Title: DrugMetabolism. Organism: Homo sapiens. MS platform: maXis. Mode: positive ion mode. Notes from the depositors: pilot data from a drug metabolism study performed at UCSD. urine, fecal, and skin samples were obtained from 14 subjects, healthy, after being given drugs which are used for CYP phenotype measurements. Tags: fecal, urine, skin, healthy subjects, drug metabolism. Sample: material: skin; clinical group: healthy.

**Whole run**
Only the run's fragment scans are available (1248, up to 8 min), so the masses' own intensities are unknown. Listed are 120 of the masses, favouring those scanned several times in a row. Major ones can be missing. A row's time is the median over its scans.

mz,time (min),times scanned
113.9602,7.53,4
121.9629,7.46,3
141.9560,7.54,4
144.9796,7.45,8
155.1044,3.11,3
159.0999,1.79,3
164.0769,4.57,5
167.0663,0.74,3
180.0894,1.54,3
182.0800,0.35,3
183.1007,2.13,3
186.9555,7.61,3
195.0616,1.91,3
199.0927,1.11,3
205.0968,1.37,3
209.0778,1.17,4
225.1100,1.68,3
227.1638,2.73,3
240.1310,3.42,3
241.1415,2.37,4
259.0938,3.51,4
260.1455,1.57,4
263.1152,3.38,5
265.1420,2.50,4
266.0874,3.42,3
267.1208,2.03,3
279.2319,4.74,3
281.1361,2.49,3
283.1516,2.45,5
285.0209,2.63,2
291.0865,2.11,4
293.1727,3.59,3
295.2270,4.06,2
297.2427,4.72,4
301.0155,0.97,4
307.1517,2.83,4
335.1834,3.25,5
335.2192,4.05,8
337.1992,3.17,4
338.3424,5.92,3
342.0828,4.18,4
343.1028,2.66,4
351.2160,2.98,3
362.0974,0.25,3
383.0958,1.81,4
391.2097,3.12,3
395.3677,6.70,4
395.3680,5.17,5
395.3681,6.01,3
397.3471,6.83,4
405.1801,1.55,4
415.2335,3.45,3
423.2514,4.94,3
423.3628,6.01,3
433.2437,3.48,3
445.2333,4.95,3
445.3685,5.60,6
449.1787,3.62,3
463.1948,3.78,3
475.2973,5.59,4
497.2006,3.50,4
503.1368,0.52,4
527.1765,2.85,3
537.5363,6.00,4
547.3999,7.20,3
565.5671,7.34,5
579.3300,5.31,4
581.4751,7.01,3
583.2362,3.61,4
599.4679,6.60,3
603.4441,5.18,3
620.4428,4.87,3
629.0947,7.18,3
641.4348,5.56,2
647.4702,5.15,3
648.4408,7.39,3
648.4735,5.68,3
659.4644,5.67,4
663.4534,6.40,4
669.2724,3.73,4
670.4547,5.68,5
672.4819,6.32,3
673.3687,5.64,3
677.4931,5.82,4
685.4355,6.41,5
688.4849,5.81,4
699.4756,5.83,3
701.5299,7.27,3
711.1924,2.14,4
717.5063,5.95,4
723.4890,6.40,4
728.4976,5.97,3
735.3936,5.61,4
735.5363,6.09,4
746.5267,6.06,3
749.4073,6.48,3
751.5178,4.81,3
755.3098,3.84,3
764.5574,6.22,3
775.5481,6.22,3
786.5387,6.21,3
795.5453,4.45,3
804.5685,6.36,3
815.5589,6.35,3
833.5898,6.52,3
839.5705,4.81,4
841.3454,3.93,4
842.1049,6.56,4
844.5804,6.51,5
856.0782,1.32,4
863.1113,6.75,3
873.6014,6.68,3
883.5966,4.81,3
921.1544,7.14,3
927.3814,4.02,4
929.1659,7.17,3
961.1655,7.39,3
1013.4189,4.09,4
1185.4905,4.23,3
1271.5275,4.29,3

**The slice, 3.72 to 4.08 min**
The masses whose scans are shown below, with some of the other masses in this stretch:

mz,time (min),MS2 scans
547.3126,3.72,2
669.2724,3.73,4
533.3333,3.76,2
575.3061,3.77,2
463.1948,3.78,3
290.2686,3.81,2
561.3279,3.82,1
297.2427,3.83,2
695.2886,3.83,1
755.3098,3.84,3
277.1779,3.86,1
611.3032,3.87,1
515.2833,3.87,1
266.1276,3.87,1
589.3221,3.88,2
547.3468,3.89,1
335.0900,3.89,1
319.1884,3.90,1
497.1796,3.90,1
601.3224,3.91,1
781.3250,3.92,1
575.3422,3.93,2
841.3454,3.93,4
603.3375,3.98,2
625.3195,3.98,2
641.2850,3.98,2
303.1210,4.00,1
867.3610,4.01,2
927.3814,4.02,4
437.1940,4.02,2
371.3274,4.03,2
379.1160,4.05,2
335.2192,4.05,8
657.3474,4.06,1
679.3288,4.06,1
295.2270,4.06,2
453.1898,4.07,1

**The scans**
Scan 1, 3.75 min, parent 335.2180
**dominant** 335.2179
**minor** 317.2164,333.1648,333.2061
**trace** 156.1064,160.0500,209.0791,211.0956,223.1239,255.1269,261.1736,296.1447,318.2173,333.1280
Ion formula probably C20H31O4+. A better scan would help confirm this.

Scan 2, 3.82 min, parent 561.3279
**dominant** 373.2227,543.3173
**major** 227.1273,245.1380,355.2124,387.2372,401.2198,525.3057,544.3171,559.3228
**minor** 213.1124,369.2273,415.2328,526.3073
Ion formula probably C28H49O11+.
Peak assignments:
543.3173 = C28H47O10+ loss of H2O
525.3057 = C28H45O9+ loss of 2 H2O
415.2328 = C21H35O8+
387.2372 = C20H35O7+
373.2227 = C19H33O7+
369.2273 = C20H33O6+
355.2124 = C19H31O6+
245.1380 = C12H21O5+
227.1273 = C12H19O4+
213.1124 = C11H17O4+

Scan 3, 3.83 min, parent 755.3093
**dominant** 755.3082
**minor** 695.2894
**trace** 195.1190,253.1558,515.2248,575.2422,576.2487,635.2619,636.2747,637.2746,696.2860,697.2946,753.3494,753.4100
Ion formula probably C34H52NaO17+. (p = 0.57).
Peak assignments:
755.3082 = C34H52NaO17+ precursor
637.2746 = C30H46NaO13+
575.2422 = C28H40NaO11+

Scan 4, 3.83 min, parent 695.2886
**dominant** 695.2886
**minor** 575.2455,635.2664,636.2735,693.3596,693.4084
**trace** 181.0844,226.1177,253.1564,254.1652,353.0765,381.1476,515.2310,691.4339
Ion formula probably C32H48NaO15+. (p = 0.59)

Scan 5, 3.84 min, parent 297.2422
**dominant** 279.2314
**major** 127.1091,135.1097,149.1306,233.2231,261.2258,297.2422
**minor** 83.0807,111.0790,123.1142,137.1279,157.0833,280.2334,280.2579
The ion is C18H33O3+. Some main peaks are unassigned, so the spectrum may be mixed.

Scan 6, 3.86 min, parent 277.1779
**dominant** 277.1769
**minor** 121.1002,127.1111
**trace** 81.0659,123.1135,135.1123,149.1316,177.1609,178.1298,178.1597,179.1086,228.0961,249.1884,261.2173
Ion formula probably C15H26NaO3+.

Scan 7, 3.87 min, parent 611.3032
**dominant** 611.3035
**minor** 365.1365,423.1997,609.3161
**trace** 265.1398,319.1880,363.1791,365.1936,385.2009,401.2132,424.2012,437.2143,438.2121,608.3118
Ion formula probably C29H48NaO12+.
Peak assignments:
611.3035 = C29H48NaO12+ precursor
385.2009 = C21H30NaO5+
365.1365 = C13H26NaO10+

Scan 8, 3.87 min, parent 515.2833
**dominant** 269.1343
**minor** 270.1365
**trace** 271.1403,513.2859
Tentatively dibutyl (s)-malate, CCCCOC(=O)CC(O)C(=O)OCCCC (C12H22O5, [2M+Na]+). This ion alone may not settle the call. (p = 0.70)

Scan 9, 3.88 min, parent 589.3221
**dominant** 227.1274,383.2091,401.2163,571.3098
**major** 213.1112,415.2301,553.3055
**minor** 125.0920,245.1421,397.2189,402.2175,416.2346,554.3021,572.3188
Ion formula probably C29H49O12+.
Peak assignments:
571.3098 = C29H47O11+ loss of H2O
415.2301 = C21H35O8+
401.2163 = C20H33O8+
397.2189 = C21H33O7+
227.1274 = C12H19O4+
213.1112 = C11H17O4+

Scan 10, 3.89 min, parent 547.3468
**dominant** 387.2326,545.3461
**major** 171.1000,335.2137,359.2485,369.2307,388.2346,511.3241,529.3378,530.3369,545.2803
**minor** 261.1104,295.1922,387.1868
Ion formula probably C28H51O10+. A better scan would help confirm this.

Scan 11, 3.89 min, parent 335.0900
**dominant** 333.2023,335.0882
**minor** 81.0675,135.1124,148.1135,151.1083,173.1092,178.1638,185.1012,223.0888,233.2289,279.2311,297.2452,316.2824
Ion formula probably C18H16NaO5+. This ion alone may not settle the call.

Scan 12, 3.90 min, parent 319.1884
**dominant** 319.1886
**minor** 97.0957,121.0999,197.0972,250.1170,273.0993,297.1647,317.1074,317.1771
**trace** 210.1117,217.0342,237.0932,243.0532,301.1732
Ion formula probably C19H27O4+. Possibly formed in the source.

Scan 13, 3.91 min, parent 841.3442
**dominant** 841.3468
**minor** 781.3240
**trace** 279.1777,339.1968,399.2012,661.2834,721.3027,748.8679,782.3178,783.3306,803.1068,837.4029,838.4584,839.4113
Neutral losses: C2H4O2 to 781.3240, C6H12O6 to 661.2834.

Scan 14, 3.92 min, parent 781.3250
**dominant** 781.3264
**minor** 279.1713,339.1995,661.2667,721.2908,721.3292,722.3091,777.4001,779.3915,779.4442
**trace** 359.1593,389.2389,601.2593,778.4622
Ion formula probably C36H54NaO17+. A better scan would help confirm this. (p = 0.81).
Peak assignments:
781.3264 = C36H54NaO17+ precursor
601.2593 = C30H42NaO11+
339.1995 = C15H31O8+

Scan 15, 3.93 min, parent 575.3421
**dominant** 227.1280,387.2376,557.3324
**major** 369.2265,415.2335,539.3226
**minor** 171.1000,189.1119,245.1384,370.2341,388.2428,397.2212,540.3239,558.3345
Ion formula probably C29H51O11+.
Peak assignments:
557.3324 = C29H49O10+ loss of H2O
539.3226 = C29H47O9+ loss of 2 H2O
415.2335 = C21H35O8+
397.2212 = C21H33O7+
387.2376 = C20H35O7+
369.2265 = C20H33O6+
245.1384 = C12H21O5+
227.1280 = C12H19O4+
189.1119 = C9H17O4+
171.1000 = C9H15O3+

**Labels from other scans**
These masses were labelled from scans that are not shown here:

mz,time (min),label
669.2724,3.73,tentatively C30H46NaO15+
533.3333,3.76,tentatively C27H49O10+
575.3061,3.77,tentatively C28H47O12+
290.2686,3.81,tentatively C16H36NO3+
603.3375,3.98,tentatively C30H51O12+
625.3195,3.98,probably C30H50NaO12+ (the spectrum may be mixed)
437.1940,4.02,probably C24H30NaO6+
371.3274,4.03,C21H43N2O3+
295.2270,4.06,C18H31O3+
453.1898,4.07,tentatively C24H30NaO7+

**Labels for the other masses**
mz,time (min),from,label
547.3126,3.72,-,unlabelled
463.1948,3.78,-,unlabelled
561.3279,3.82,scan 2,tentatively C28H49O11+
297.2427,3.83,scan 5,probably C18H33O3+ (the spectrum may be mixed)
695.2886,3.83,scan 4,tentatively C32H48NaO15+
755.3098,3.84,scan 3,tentatively C34H52NaO17+
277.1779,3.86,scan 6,tentatively C15H26NaO3+
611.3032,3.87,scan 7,tentatively C29H48NaO12+
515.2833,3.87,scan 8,"tentatively dibutyl (s)-malate, C12H22O5 [2M+Na]+, usually a lab contaminant"
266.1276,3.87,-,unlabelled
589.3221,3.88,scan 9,tentatively C29H49O12+
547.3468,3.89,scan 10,tentatively C28H51O10+
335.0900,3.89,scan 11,tentatively C18H16NaO5+
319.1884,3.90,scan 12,tentatively C19H27O4+
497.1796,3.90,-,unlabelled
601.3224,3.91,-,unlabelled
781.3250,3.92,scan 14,tentatively C36H54NaO17+
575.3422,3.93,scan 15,tentatively C29H51O11+
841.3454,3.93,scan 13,unlabelled
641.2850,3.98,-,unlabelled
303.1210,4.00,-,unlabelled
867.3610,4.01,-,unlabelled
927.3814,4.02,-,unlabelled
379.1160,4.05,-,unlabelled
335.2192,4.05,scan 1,tentatively C20H31O4+
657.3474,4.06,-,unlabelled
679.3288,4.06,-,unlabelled